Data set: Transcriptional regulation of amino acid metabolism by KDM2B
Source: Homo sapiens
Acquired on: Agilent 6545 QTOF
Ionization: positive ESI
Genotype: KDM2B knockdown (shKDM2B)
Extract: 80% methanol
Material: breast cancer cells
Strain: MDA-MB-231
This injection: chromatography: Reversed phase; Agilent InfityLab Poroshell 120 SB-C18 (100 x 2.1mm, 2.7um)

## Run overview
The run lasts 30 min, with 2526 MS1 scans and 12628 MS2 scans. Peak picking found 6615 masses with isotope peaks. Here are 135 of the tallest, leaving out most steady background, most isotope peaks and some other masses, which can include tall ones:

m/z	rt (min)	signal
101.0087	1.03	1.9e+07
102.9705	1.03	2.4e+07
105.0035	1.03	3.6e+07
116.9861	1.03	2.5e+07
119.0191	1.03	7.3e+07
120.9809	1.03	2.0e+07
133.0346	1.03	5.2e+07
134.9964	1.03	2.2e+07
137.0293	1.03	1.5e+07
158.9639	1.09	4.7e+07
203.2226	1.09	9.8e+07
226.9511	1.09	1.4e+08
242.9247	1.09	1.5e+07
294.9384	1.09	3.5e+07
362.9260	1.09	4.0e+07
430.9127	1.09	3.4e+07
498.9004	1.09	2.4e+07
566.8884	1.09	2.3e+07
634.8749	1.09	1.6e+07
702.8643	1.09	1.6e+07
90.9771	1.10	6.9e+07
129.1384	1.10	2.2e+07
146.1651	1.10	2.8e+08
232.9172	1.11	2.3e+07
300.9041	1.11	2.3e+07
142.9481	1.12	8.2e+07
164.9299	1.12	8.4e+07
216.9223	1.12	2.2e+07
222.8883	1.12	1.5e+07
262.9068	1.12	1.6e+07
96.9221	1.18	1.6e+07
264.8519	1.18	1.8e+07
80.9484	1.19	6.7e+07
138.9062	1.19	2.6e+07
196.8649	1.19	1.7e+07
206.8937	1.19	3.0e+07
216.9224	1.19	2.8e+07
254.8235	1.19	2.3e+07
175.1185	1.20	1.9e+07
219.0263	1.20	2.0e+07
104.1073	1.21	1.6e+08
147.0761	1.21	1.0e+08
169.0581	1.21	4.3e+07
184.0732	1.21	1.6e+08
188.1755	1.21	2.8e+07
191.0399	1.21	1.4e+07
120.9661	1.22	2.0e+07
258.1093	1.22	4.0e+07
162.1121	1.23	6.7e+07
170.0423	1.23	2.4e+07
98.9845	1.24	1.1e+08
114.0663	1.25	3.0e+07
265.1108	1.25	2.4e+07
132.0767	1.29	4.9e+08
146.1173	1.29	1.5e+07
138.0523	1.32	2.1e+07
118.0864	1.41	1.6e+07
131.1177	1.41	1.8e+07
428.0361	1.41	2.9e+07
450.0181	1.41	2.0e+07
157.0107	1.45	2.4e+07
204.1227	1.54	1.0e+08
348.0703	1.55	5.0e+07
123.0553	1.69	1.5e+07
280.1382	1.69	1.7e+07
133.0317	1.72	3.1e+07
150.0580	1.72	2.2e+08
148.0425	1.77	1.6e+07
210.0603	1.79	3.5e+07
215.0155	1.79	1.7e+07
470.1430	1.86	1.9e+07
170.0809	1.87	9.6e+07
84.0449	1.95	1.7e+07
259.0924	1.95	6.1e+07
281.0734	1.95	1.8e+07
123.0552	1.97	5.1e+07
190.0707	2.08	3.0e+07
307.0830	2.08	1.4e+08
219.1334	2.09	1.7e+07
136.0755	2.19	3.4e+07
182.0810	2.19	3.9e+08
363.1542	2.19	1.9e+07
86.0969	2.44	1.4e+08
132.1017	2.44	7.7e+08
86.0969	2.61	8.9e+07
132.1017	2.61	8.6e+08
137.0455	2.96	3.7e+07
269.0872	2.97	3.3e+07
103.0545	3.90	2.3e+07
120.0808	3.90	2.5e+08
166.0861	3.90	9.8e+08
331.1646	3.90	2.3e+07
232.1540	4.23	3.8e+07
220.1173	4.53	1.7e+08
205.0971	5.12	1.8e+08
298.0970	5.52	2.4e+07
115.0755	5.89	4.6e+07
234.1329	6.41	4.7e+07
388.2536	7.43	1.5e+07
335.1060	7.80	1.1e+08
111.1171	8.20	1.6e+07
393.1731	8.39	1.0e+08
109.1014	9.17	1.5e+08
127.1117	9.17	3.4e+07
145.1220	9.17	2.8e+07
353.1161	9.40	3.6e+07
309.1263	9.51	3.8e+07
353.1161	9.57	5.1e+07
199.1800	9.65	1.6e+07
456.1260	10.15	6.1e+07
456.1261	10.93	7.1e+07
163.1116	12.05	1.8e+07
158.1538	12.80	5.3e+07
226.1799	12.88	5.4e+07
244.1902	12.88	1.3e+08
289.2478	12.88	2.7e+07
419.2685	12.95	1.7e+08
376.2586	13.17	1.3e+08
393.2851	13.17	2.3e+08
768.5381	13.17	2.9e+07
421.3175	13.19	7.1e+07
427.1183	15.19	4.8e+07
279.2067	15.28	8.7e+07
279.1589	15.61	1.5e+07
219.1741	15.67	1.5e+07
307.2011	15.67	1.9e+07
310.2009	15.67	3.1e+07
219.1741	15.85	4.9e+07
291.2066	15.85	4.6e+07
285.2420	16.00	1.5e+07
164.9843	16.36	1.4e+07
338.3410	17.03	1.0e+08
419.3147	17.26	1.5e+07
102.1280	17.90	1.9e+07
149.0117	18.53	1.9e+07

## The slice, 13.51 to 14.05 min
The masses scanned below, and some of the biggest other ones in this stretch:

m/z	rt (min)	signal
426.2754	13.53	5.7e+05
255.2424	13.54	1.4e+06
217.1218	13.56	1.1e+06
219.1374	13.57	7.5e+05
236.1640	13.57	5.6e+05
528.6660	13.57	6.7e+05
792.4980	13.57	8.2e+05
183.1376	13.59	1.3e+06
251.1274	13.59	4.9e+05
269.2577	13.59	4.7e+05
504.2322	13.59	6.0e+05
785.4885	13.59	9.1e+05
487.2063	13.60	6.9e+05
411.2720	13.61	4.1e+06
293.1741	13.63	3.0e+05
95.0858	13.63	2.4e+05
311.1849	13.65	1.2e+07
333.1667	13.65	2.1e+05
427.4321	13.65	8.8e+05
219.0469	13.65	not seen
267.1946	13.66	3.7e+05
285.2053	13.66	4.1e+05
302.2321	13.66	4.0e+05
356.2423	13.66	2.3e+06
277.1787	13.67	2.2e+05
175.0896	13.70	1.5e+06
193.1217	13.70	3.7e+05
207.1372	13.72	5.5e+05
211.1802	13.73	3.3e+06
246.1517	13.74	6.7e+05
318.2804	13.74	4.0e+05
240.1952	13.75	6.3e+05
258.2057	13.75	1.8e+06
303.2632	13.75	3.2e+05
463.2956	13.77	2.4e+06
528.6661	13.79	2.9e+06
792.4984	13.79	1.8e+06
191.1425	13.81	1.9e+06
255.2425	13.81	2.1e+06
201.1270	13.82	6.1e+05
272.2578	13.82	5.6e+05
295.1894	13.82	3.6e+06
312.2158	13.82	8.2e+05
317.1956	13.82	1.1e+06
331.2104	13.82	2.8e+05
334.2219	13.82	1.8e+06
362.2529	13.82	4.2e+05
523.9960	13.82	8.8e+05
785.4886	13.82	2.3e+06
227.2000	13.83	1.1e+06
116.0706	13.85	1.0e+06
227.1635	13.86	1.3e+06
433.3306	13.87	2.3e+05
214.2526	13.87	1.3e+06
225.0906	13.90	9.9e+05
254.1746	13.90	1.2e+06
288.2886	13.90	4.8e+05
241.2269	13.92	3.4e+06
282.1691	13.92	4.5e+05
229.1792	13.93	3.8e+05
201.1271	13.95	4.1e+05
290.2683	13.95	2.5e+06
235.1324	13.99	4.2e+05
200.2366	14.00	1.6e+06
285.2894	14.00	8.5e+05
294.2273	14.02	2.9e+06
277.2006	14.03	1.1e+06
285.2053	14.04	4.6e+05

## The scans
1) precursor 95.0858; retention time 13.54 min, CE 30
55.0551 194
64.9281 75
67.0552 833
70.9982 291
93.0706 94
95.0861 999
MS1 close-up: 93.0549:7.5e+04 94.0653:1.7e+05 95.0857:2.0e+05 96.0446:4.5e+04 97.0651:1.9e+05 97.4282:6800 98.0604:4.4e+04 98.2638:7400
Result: Neutral losses: C2H4 to 67.0552. By mass alone: 93.0706 C7H9+.

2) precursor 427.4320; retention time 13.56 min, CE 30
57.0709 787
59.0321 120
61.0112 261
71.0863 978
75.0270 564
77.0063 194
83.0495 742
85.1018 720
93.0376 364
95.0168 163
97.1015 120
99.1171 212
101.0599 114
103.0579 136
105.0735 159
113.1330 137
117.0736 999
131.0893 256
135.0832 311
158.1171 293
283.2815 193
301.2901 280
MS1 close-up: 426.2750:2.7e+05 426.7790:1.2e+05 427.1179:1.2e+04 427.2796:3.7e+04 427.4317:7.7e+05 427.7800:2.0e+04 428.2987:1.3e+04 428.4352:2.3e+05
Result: By mass alone: 113.1330 C8H17+, 101.0599 C5H9O2+, 99.1171 C7H15+, 97.1015 C7H13+, 85.1018 C6H13+, 83.0495 C5H7O+.

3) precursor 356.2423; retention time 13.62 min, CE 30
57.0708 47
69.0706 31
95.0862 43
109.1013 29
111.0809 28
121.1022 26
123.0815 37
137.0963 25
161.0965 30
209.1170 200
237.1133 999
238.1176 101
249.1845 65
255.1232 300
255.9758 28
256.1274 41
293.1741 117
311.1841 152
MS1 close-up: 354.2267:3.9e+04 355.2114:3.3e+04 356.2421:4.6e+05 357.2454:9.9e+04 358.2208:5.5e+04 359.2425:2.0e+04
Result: Ion formula probably C19H34NO5+. The call may need more than this one scan. Much of the strong signal is not assigned to this ion.

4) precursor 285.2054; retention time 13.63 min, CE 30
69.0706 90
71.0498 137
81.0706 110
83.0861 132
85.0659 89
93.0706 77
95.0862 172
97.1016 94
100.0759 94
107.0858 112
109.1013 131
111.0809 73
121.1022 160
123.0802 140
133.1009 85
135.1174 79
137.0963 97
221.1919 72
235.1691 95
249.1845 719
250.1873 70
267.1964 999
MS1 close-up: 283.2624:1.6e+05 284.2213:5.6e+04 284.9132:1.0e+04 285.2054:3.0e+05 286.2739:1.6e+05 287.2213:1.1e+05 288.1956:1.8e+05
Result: C16H29O4+; most likely C16H28O4 as [M+H]+. No structure assigned.
Assigned peaks:
  267.1964: C16H27O3+ (H2O lost)
  235.1691: C15H23O2+
  137.0963: C9H13O+ (C7H16O3 lost)
  135.1174: C10H15+ (C6H14O4 lost)
  133.1009: C10H13+
  123.0802: C8H11O+ (C8H18O3 lost)
  121.1022: C9H13+ (C7H16O4 lost)
  111.0809: C7H11O+ (C9H18O3 lost)
  109.1013: C8H13+ (C8H16O4 lost)
  107.0858: C8H11+ (C8H18O4 lost)
  97.1016: C7H13+ (C9H16O4 lost)
  95.0862: C7H11+ (C9H18O4 lost)
  93.0706: C7H9+ (C9H20O4 lost)
  85.0659: C5H9O+
  83.0861: C6H11+
  81.0706: C6H9+
  71.0498: C4H7O+
  69.0706: C5H9+

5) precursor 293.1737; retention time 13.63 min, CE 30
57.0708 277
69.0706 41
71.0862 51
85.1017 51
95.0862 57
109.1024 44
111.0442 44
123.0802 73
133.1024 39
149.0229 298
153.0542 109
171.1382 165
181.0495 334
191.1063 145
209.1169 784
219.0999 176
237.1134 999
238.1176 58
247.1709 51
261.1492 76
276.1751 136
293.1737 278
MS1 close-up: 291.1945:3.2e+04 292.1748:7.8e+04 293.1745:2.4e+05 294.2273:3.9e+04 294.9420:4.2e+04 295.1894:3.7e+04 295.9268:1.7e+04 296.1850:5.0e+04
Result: C17H25O4+; most likely C17H24O4 as [M+H]+. No structure assigned. A better scan would help confirm this.
Assigned peaks:
  293.1737: C17H25O4+ precursor
  261.1492: C16H21O3+ (CH4O lost)
  247.1709: C16H23O2+ (CH2O2 lost)
  237.1134: C13H17O4+ (C4H8 lost)
  209.1169: C12H17O3+ (C5H8O lost)
  191.1063: C12H15O2+ (C5H10O2 lost)
  181.0495: C9H9O4+ (C8H16 lost)
  171.1382: C10H19O2+ (C7H6O2 lost)
  153.0542: C8H9O3+ (C9H16O lost)
  149.0229: C8H5O3+ (C9H20O lost)
  123.0802: C8H11O+ (C9H14O3 lost)
  111.0442: C6H7O2+ (C11H18O2 lost)
  109.1024: C8H13+ (C9H12O4 lost)
  95.0862: C7H11+ (C10H14O4 lost)
  85.1017: C6H13+
  71.0862: C5H11+
  69.0706: C5H9+
  57.0708: C4H9+

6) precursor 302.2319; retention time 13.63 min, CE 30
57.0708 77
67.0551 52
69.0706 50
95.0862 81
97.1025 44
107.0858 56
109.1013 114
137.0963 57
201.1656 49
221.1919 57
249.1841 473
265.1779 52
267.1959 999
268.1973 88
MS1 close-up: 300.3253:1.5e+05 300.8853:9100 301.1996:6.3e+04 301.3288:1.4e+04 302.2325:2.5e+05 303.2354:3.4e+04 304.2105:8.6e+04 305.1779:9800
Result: C16H32NO4+; most likely C16H28O4 as [M+NH4]+. No structure assigned.
Assigned peaks:
  267.1959: C16H27O3+ (H2O + NH3 lost)
  137.0963: C9H13O+
  109.1013: C8H13+ (C8H19NO4 lost)
  107.0858: C8H11+
  95.0862: C7H11+
  69.0706: C5H9+
  67.0551: C5H7+
  57.0708: C4H9+

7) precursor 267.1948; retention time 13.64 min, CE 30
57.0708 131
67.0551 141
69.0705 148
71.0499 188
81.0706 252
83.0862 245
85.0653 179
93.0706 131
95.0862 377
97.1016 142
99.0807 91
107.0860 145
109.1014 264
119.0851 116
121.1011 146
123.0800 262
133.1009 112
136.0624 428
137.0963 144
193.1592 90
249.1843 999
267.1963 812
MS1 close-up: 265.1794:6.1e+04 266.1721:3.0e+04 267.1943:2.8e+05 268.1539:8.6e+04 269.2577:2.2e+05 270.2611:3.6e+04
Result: Appears at about the same time as scan 4, and together they fit one molecule, C16H28O4, as [M+H]+ there and [M+H-H2O]+ here. So this ion is probably C16H27O3+.
Assigned peaks:
  267.1963: C16H27O3+ precursor
  193.1592: C13H21O+ (C3H6O2 lost)
  137.0963: C9H13O+ (C7H14O2 lost)
  133.1009: C10H13+ (C6H14O3 lost)
  123.0800: C8H11O+ (C8H16O2 lost)
  121.1011: C9H13+ (C7H14O3 lost)
  119.0851: C9H11+ (C7H16O3 lost)
  109.1014: C8H13+ (C8H14O3 lost)
  107.0860: C8H11+ (C8H16O3 lost)
  99.0807: C6H11O+ (C10H16O2 lost)
  97.1016: C7H13+ (C9H14O3 lost)
  95.0862: C7H11+ (C9H16O3 lost)
  93.0706: C7H9+ (C9H18O3 lost)
  85.0653: C5H9O+ (C11H18O2 lost)
  83.0862: C6H11+ (C10H16O3 lost)
  81.0706: C6H9+ (C10H18O3 lost)
  71.0499: C4H7O+ (C12H20O2 lost)
  69.0705: C5H9+ (C11H18O3 lost)
  67.0551: C5H7+
  57.0708: C4H9+

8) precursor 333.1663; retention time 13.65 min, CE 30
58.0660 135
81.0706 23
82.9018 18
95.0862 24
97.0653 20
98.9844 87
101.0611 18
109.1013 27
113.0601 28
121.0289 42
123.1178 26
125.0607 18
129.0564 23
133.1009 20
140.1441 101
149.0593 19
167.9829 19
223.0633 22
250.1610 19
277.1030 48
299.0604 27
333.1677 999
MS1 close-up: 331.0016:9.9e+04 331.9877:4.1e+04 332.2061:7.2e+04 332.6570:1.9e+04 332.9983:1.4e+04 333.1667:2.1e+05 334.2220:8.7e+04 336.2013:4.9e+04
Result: Ion formula probably C17H26NaO5+. Another ion of the same compound would help confirm this.

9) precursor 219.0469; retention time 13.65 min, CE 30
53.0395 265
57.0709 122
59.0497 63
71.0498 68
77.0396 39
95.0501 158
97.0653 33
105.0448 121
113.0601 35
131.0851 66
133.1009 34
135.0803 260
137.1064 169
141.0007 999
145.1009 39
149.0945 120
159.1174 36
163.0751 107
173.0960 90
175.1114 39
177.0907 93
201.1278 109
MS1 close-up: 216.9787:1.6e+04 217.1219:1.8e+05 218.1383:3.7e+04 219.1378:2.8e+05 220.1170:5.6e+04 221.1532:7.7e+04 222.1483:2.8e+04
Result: [M+H]+ of C12H10O2S, probably Diphenylsulfone, O=S(=O)(c1ccccc1)c1ccccc1.
Assigned peaks:
  141.0007: C6H5O2S+ from *S(=O)(=O)c1ccccc1
  131.0851: C10H11+ (C2O2S lost)
  95.0501: C6H7O+ (C6H4OS lost)
  71.0498: C4H7O+ (C8H4OS lost)
  53.0395: C4H5+ (C8H6O2S lost)
Structure candidates for C12H10O2S [M+H]+, most likely first:
  Diphenylsulfone, O=S(=O)(c1ccccc1)c1ccccc1: 0.88
  other: 0.12

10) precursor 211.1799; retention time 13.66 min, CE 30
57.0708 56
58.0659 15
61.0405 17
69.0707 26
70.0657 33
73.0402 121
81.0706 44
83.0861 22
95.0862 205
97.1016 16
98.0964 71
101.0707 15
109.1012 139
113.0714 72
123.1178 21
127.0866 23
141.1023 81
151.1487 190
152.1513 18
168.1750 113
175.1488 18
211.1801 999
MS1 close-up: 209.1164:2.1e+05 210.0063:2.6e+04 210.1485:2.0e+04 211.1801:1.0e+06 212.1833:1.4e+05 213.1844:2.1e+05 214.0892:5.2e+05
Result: C12H23N2O+; most likely C12H22N2O as [M+H]+. No structure assigned.
Assigned peaks:
  211.1801: C12H23N2O+ precursor
  168.1750: C11H22N+ (HNCO lost)
  151.1487: C11H19+ (CH4N2O lost)
  141.1023: C7H13N2O+ (C5H10 lost)
  127.0866: C6H11N2O+ (C6H12 lost)
  123.1178: C9H15+ (C3H8N2O lost)
  113.0714: C5H9N2O+ (C7H14 lost)
  109.1012: C8H13+ (C4H10N2O lost)
  101.0707: C4H9N2O+ (C8H14 lost)
  98.0964: C6H12N+ (C6H11NO lost)
  97.1016: C7H13+ (C5H10N2O lost)
  95.0862: C7H11+ (C5H12N2O lost)
  83.0861: C6H11+ (C6H12N2O lost)
  81.0706: C6H9+ (C6H14N2O lost)
  73.0402: C2H5N2O+ (C10H18 lost)
  70.0657: C4H8N+ (C8H15NO lost)
  69.0707: C5H9+ (C7H14N2O lost)
  58.0659: C3H8N+ (C9H15NO lost)
  57.0708: C4H9+ (C8H14N2O lost)

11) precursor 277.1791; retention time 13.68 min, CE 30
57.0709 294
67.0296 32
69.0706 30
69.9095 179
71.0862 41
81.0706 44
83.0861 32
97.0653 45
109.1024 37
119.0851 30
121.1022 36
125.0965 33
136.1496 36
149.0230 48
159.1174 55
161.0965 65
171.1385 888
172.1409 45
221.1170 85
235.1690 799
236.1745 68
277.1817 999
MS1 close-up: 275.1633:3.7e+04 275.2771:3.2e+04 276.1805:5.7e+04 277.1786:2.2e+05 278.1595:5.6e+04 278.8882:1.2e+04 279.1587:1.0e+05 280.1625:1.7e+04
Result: The ion is C17H25O3+.
Assigned peaks:
  277.1817: C17H25O3+ precursor
  235.1690: C15H23O2+ (C2H2O lost)
  221.1170: C13H17O3+ (C4H8 lost)
  171.1385: C10H19O2+ (C7H6O lost)
  161.0965: C11H13O+ (C6H12O2 lost)
  159.1174: C12H15+ (C5H10O3 lost)
  149.0230: C8H5O3+ (C9H20 lost)
  121.1022: C9H13+ (C8H12O3 lost)
  109.1024: C8H13+ (C9H12O3 lost)
  97.0653: C6H9O+ (C11H16O2 lost)
  81.0706: C6H9+ (C11H16O3 lost)
  71.0862: C5H11+
  57.0709: C4H9+
Structure candidates for C17H24O3 [M+H]+, most likely first:
  (2,6-ditert-butyl-4-formylphenyl) acetate, CC(=O)Oc1c(C(C)(C)C)cc(C=O)cc1C(C)(C)C: 0.30
  3,5-Di-tert-butyl-4-hydroxycinnamic acid, (E)-, CC(C)(C)c1cc(C=CC(=O)O)cc(C(C)(C)C)c1O: 0.04
  (2,4-ditert-butyl-6-formylphenyl) acetate, CC(=O)Oc1c(C=O)cc(C(C)(C)C)cc1C(C)(C)C: 0.03
  1-(3,5-ditert-butyl-4-hydroxyphenyl)propane-1,2-dione, CC(=O)C(=O)c1cc(C(C)(C)C)c(O)c(C(C)(C)C)c1: 0.03
  other: 0.60

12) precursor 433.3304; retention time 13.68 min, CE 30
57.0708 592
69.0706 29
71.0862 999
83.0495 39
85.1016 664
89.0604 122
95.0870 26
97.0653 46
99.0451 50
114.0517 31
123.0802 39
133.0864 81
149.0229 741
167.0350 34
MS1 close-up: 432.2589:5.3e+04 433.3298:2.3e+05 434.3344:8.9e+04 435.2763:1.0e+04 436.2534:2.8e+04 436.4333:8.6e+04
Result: C27H45O4+; most likely C27H44O4 as [M+H]+. No structure assigned. Likely class: Benzene and substituted derivatives.
Assigned peaks:
  149.0229: C8H5O3+
  99.0451: C5H7O2+
  97.0653: C6H9O+
  85.1016: C6H13+
  71.0862: C5H11+
  57.0708: C4H9+
Structure candidates for C27H44O4 [M+H]+, most likely first:
  CC(C)CCCCCCCOC(=O)c1ccccc1C(=O)OCCCCCCC(C)C: 0.14
  2-O-decyl 1-O-nonyl benzene-1,2-dicarboxylate, CCCCCCCCCCOC(=O)c1ccccc1C(=O)OCCCCCCCCC: 0.09
  other: 0.77

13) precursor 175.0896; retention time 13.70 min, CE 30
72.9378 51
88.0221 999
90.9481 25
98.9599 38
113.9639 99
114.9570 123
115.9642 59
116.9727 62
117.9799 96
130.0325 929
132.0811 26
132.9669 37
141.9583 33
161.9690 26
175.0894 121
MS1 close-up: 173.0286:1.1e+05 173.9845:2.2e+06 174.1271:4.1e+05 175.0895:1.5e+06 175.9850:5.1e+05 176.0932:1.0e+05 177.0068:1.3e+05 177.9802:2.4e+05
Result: C7H15N2OS+; most likely C7H14N2OS as [M+H]+. No structure assigned.
Assigned peaks:
  175.0894: C7H15N2OS+ precursor
  130.0325: C5H8NOS+ (C2H7N lost)
  88.0221: C3H6NS+ (C4H9NO lost)
Structure candidates for C7H14N2OS [M+H]+, most likely first:
  N,N-dimethylmorpholine-4-carbothioamide, CN(C)C(=S)N1CCOCC1: 0.36
  other: 0.64

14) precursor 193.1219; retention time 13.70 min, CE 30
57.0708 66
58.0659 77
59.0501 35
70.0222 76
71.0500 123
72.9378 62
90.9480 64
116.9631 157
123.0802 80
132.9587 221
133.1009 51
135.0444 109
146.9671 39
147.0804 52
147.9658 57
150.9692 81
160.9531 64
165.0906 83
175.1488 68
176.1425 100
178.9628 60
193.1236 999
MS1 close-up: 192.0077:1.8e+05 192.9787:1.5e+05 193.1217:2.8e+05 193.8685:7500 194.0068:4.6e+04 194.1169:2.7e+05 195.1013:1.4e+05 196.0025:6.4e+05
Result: C12H17O2+; most likely C12H16O2 as [M+H]+. No structure assigned.

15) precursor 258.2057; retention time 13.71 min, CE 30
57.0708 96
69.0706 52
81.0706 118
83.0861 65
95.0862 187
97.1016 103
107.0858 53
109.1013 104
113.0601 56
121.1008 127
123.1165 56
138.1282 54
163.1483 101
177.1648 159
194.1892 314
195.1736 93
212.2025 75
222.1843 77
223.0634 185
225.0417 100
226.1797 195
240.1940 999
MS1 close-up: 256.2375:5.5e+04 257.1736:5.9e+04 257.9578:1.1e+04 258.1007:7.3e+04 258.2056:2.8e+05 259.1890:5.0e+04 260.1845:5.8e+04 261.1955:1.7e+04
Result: The ion is C14H28NO3+.

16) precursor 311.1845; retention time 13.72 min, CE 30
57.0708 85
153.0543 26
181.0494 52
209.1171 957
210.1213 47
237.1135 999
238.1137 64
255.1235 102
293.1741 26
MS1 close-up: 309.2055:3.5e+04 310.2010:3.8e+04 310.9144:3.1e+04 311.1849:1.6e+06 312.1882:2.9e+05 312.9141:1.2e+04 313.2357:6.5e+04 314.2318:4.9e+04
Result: C17H27O5+; most likely C17H26O5 as [M+H]+. No structure assigned.
Assigned peaks:
  255.1235: C13H19O5+ (C4H8 lost)
  237.1135: C13H17O4+ (C4H10O lost)
  209.1171: C12H17O3+ (C5H10O2 lost)
  181.0494: C9H9O4+ (C8H18O lost)
  57.0708: C4H9+

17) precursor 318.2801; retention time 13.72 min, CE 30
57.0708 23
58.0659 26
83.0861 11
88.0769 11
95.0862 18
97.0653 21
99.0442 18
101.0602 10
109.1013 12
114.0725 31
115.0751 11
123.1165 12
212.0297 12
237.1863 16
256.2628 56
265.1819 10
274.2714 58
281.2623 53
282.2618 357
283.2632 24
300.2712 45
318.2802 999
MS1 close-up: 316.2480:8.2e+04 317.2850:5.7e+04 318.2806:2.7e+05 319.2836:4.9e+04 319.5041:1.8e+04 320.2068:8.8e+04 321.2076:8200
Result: Neutral losses: H2O to 300.2712. By mass alone: 99.0442 C5H7O2+, 97.0653 C6H9O+, 95.0862 C7H11+.

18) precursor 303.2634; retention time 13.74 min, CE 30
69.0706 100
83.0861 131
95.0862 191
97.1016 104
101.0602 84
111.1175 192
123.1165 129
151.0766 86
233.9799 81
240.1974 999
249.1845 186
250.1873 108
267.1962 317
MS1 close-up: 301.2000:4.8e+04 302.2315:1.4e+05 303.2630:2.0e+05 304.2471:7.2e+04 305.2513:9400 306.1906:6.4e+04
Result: By mass alone: 111.1175 C8H15+, 101.0602 C5H9O2+, 97.1016 C7H13+, 95.0862 C7H11+, 83.0861 C6H11+, 69.0706 C5H9+.

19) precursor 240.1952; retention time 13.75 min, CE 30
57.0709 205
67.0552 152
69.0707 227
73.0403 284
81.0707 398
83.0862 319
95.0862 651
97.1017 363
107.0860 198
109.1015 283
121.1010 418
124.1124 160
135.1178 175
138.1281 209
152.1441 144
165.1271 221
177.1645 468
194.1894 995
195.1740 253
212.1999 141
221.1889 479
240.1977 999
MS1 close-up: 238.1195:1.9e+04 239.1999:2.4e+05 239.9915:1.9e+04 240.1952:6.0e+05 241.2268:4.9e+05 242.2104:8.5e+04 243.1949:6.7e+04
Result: The ion is C14H26NO2+. Another ion of the same compound would help confirm this.
Assigned peaks:
  240.1977: C14H26NO2+ precursor
  195.1740: C13H23O+ (CH3NO lost)
  177.1645: C13H21+ (CH5NO2 lost)
  165.1271: C11H17O+ (C3H9NO lost)
  152.1441: C10H18N+ (C4H8O2 lost)
  138.1281: C9H16N+ (C5H10O2 lost)
  135.1178: C10H15+ (C4H11NO2 lost)
  124.1124: C8H14N+ (C6H12O2 lost)
  121.1010: C9H13+ (C5H13NO2 lost)
  109.1015: C8H13+ (C6H13NO2 lost)
  107.0860: C8H11+ (C6H15NO2 lost)
  97.1017: C7H13+ (C7H13NO2 lost)
  95.0862: C7H11+ (C7H15NO2 lost)
  83.0862: C6H11+ (C8H15NO2 lost)
  81.0707: C6H9+ (C8H17NO2 lost)
  69.0707: C5H9+ (C9H17NO2 lost)
  67.0552: C5H7+ (C9H19NO2 lost)
  57.0709: C4H9+ (C10H17NO2 lost)

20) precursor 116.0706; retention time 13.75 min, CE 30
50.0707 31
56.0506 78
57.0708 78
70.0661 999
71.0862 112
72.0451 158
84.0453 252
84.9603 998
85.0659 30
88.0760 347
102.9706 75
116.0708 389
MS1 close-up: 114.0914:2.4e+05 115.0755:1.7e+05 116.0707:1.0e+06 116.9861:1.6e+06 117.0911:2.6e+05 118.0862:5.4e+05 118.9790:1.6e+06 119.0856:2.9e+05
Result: C5H10NO2+; most likely C5H9NO2 as [M+H]+. No structure assigned.
Assigned peaks:
  116.0708: C5H10NO2+ precursor
  88.0760: C4H10NO+ (CO lost)
  84.0453: C4H6NO+ (CH4O lost)
  72.0451: C3H6NO+ (C2H4O lost)
  70.0661: C4H8N+ (CH2O2 lost)
  57.0708: C4H9+ (CHNO2 lost)
  56.0506: C3H6N+ (C2H4O2 lost)

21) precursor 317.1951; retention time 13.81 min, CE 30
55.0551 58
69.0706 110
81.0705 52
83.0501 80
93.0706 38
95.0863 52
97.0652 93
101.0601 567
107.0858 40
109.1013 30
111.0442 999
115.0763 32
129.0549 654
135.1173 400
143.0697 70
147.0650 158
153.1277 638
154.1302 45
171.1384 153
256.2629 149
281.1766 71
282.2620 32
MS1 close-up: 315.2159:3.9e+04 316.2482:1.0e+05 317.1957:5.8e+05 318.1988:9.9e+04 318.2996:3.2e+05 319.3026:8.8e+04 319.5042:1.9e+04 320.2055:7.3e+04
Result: C16H29O6+; most likely C16H28O6 as [M+H]+. No structure assigned.
Assigned peaks:
  171.1384: C10H19O2+ (C6H10O4 lost)
  153.1277: C10H17O+ (C6H12O5 lost)
  147.0650: C6H11O4+ (C10H18O2 lost)
  135.1173: C10H15+ (C6H14O6 lost)
  129.0549: C6H9O3+ (C10H20O3 lost)
  111.0442: C6H7O2+
  107.0858: C8H11+
  101.0601: C5H9O2+
  97.0652: C6H9O+
  95.0863: C7H11+
  83.0501: C5H7O+
  81.0705: C6H9+
  69.0706: C5H9+
  55.0551: C4H7+

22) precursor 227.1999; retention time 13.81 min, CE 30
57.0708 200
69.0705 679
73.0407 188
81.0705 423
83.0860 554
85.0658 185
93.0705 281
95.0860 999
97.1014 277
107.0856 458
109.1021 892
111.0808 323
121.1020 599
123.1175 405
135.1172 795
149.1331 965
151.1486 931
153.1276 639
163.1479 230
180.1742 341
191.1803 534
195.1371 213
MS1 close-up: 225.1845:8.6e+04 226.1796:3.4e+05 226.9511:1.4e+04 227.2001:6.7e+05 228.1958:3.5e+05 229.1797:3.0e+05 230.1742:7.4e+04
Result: C14H27O2+; most likely C14H26O2 as [M+H]+. No structure assigned.
Assigned peaks:
  191.1803: C14H23+ (2 H2O lost)
  163.1479: C12H19+
  153.1276: C10H17O+ (C4H10O lost)
  151.1486: C11H19+ (C3H8O2 lost)
  149.1331: C11H17+
  123.1175: C9H15+ (C5H12O2 lost)
  121.1020: C9H13+
  111.0808: C7H11O+ (C7H16O lost)
  109.1021: C8H13+ (C6H14O2 lost)
  107.0856: C8H11+
  97.1014: C7H13+ (C7H14O2 lost)
  95.0860: C7H11+ (C7H16O2 lost)
  93.0705: C7H9+
  85.0658: C5H9O+ (C9H18O lost)
  83.0860: C6H11+ (C8H16O2 lost)
  81.0705: C6H9+ (C8H18O2 lost)
  69.0705: C5H9+ (C9H18O2 lost)
  57.0708: C4H9+ (C10H18O2 lost)

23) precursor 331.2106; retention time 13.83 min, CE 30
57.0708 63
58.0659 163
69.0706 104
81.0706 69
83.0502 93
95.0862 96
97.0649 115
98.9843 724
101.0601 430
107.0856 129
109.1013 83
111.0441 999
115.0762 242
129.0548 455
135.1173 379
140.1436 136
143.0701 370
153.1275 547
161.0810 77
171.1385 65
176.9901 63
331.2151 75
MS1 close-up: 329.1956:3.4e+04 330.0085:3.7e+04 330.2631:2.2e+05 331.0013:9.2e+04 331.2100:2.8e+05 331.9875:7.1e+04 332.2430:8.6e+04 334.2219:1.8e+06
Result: C17H31O6+; most likely C17H30O6 as [M+H]+. No structure assigned.
Assigned peaks:
  331.2151: C17H31O6+ precursor
  171.1385: C10H19O2+ (C7H12O4 lost)
  161.0810: C7H13O4+ (C10H18O2 lost)
  153.1275: C10H17O+ (C7H14O5 lost)
  143.0701: C7H11O3+ (C10H20O3 lost)
  135.1173: C10H15+ (C7H16O6 lost)
  129.0548: C6H9O3+
  115.0762: C6H11O2+
  111.0441: C6H7O2+
  109.1013: C8H13+
  107.0856: C8H11+
  101.0601: C5H9O2+
  97.0649: C6H9O+
  95.0862: C7H11+
  83.0502: C5H7O+
  81.0706: C6H9+
  69.0706: C5H9+
  57.0708: C4H9+

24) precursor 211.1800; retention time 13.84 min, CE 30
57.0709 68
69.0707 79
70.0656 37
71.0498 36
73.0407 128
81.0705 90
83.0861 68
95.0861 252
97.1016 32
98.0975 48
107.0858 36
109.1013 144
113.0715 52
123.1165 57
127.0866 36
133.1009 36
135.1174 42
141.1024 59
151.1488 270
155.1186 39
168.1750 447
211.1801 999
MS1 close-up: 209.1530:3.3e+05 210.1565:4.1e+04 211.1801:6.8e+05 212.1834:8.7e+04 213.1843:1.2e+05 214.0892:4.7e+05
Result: C12H23N2O+; most likely C12H22N2O as [M+H]+. No structure assigned.
Assigned peaks:
  211.1801: C12H23N2O+ precursor
  168.1750: C11H22N+ (HNCO lost)
  155.1186: C8H15N2O+ (C4H8 lost)
  151.1488: C11H19+ (CH4N2O lost)
  141.1024: C7H13N2O+ (C5H10 lost)
  135.1174: C10H15+ (C2H8N2O lost)
  133.1009: C10H13+
  127.0866: C6H11N2O+ (C6H12 lost)
  123.1165: C9H15+ (C3H8N2O lost)
  113.0715: C5H9N2O+ (C7H14 lost)
  109.1013: C8H13+ (C4H10N2O lost)
  107.0858: C8H11+ (C4H12N2O lost)
  98.0975: C6H12N+ (C6H11NO lost)
  97.1016: C7H13+ (C5H10N2O lost)
  95.0861: C7H11+ (C5H12N2O lost)
  83.0861: C6H11+ (C6H12N2O lost)
  81.0705: C6H9+ (C6H14N2O lost)
  73.0407: C2H5N2O+ (C10H18 lost)
  71.0498: C4H7O+ (C8H16N2 lost)
  70.0656: C4H8N+ (C8H15NO lost)
  69.0707: C5H9+ (C7H14N2O lost)
  57.0709: C4H9+ (C8H14N2O lost)

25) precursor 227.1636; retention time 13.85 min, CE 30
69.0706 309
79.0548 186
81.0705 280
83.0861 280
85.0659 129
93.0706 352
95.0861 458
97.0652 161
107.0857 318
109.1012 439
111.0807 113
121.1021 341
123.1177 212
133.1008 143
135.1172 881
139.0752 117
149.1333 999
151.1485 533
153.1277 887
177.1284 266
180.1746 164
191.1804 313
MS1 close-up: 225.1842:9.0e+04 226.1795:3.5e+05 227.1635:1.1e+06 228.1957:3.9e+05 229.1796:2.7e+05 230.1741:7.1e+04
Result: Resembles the [M+H]+ spectrum of Methyl jasmonate (CCC=CCC1C(=O)CCC1CC(=O)OC, m/z 225.1485); the precursor differs by +H2. Formula C13H22O3, [M+H]+. The link is tentative.
Assigned peaks:
  177.1284: C12H17O+
  153.1277: C10H17O+ (C3H6O2 lost)
  149.1333: C11H17+ (C2H6O3 lost)
  139.0752: C8H11O2+ (C5H12O lost)
  135.1172: C10H15+ (C3H8O3 lost)
  133.1008: C10H13+
  123.1177: C9H15+ (C4H8O3 lost)
  121.1021: C9H13+ (C4H10O3 lost)
  111.0807: C7H11O+ (C6H12O2 lost)
  109.1012: C8H13+ (C5H10O3 lost)
  107.0857: C8H11+ (C5H12O3 lost)
  97.0652: C6H9O+ (C7H14O2 lost)
  95.0861: C7H11+ (C6H12O3 lost)
  93.0706: C7H9+ (C6H14O3 lost)
  85.0659: C5H9O+ (C8H14O2 lost)
  83.0861: C6H11+ (C7H12O3 lost)
  81.0705: C6H9+ (C7H14O3 lost)
  79.0548: C6H7+ (C7H16O3 lost)
  69.0706: C5H9+ (C8H14O3 lost)

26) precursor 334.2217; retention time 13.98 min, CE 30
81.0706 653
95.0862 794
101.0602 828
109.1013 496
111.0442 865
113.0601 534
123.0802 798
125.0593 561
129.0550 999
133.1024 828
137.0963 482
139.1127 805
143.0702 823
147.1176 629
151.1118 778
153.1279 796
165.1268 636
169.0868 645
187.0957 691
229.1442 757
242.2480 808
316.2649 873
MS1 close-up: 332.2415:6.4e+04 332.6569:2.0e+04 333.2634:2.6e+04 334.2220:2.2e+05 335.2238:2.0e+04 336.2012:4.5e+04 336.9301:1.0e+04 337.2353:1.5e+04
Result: Comes out with scan 21, and the two masses fit one molecule, C16H28O6, as [M+H]+ there and [M+NH4]+ here. The ion is then C16H32NO6+.
Assigned peaks:
  229.1442: C12H21O4+ (C4H11NO2 lost)
  169.0868: C9H13O3+
  153.1279: C10H17O+ (C6H15NO5 lost)
  151.1118: C10H15O+
  147.1176: C11H15+
  143.0702: C7H11O3+ (C9H21NO3 lost)
  139.1127: C9H15O+ (C7H17NO5 lost)
  137.0963: C9H13O+
  133.1024: C10H13+
  129.0550: C6H9O3+
  125.0593: C7H9O2+
  123.0802: C8H11O+
  113.0601: C6H9O2+
  111.0442: C6H7O2+
  109.1013: C8H13+
  101.0602: C5H9O2+
  95.0862: C7H11+
  81.0706: C6H9+

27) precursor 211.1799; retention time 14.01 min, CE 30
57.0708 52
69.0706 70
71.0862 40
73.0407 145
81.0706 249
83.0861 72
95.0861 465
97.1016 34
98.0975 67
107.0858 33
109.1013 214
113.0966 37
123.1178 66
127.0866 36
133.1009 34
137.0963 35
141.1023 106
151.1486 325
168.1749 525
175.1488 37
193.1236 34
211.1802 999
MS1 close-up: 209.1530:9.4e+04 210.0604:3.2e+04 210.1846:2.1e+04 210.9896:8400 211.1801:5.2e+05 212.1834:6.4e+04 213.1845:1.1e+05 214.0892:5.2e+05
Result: C12H23N2O+; most likely C12H22N2O as [M+H]+. No structure assigned.
Assigned peaks:
  211.1802: C12H23N2O+ precursor
  168.1749: C11H22N+ (HNCO lost)
  151.1486: C11H19+ (CH4N2O lost)
  141.1023: C7H13N2O+ (C5H10 lost)
  137.0963: C9H13O+ (C3H10N2 lost)
  133.1009: C10H13+
  127.0866: C6H11N2O+ (C6H12 lost)
  123.1178: C9H15+ (C3H8N2O lost)
  113.0966: C7H13O+ (C5H10N2 lost)
  109.1013: C8H13+ (C4H10N2O lost)
  107.0858: C8H11+ (C4H12N2O lost)
  98.0975: C6H12N+ (C6H11NO lost)
  97.1016: C7H13+ (C5H10N2O lost)
  95.0861: C7H11+ (C5H12N2O lost)
  83.0861: C6H11+ (C6H12N2O lost)
  81.0706: C6H9+ (C6H14N2O lost)
  73.0407: C2H5N2O+ (C10H18 lost)
  71.0862: C5H11+ (C7H12N2O lost)
  69.0706: C5H9+ (C7H14N2O lost)
  57.0708: C4H9+ (C8H14N2O lost)

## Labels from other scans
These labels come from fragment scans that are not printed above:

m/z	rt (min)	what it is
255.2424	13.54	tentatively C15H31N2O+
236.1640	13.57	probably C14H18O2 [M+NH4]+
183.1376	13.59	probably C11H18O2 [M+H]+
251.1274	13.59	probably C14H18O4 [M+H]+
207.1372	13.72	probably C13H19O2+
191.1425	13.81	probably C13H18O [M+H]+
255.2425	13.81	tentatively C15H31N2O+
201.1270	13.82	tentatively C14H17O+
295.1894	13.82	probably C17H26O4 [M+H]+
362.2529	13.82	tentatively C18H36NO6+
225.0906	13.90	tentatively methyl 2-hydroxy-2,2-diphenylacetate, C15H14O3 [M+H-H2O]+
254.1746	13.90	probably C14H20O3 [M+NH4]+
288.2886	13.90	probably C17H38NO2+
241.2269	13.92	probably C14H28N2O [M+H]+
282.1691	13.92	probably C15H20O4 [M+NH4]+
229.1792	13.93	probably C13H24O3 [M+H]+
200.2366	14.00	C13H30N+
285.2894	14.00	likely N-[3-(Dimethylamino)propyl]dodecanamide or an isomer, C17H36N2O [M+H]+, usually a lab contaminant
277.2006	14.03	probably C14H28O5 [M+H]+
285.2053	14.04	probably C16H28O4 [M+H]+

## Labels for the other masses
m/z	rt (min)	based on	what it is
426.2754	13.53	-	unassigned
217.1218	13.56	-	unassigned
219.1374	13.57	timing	probably [M+H]+ of the molecule that gives 236.1640 (C14H18O2)
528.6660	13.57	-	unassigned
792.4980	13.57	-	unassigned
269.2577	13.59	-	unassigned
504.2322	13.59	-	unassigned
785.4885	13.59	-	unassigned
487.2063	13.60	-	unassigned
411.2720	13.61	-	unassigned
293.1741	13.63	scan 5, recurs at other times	probably C17H24O4 [M+H]+ (perhaps background, or a peak's tail)
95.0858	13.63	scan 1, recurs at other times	unassigned (perhaps background, or a peak's tail)
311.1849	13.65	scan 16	probably C17H26O5 [M+H]+
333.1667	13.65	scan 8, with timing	probably [M+Na]+ of the molecule that gives 311.1849 (C17H26O5)
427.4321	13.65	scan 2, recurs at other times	unassigned (perhaps background, or a peak's tail)
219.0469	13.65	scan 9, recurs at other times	likely Diphenylsulfone, C12H10O2S [M+H]+, usually a lab contaminant (not in the survey scan, so doubtful) (perhaps background, or a peak's tail)
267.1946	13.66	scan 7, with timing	probably [M+H-H2O]+ of the molecule that gives 285.2053 (C16H28O4)
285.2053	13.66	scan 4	probably C16H28O4 [M+H]+
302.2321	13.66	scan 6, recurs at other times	probably C16H28O4 [M+NH4]+ (perhaps background, or a peak's tail)
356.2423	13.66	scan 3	tentatively C19H34NO5+ (the spectrum may be mixed)
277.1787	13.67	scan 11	C17H25O3+
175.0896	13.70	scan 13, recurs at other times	probably C7H14N2OS [M+H]+ (perhaps background, or a peak's tail)
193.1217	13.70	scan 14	probably C12H16O2 [M+H]+
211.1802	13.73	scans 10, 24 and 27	probably C12H22N2O [M+H]+
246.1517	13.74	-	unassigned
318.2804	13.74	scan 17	unassigned
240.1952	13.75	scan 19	probably C14H26NO2+
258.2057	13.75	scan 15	probably C14H28NO3+
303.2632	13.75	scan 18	unassigned
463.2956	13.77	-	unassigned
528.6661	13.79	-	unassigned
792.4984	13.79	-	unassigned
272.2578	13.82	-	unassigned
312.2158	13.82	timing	probably [M+NH4]+ of the molecule that gives 295.1894 (C17H26O4)
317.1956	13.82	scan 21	probably C16H28O6 [M+H]+
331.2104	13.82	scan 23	probably C17H30O6 [M+H]+
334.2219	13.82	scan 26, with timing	probably [M+NH4]+ of the molecule that gives 317.1956 (C16H28O6)
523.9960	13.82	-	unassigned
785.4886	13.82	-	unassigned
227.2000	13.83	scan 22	probably C14H26O2 [M+H]+
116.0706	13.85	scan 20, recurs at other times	probably C5H9NO2 [M+H]+ (perhaps background, or a peak's tail)
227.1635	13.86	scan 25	probably C13H22O3 [M+H]+
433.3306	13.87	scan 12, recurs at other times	probably C27H44O4 [M+H]+ (perhaps background, or a peak's tail)
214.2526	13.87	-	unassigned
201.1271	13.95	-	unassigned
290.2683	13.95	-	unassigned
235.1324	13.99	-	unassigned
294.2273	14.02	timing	probably [M+NH4]+ of the molecule that gives 277.2006 (C14H28O5)

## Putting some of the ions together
- At 13.57 min, 2 masses probably come from one molecule, C14H18O2: 236.1640 [M+NH4]+ and 219.1374 [M+H]+.
- At 13.65 min, 2 masses probably come from one molecule, C17H26O5: 311.1849 [M+H]+ and 333.1667 [M+Na]+.
- At 13.66 min, 2 masses probably come from one molecule, C16H28O4: 285.2053 [M+H]+ and 267.1946 [M+H-H2O]+.
- At 13.82 min, 2 masses probably come from one molecule, C16H28O6: 317.1956 [M+H]+ and 334.2219 [M+NH4]+.
- At 13.82 min, 2 masses probably come from one molecule, C17H26O4: 295.1894 [M+H]+ and 312.2158 [M+NH4]+.
- At 14.03 min, 2 masses probably come from one molecule, C14H28O5: 277.2006 [M+H]+ and 294.2273 [M+NH4]+.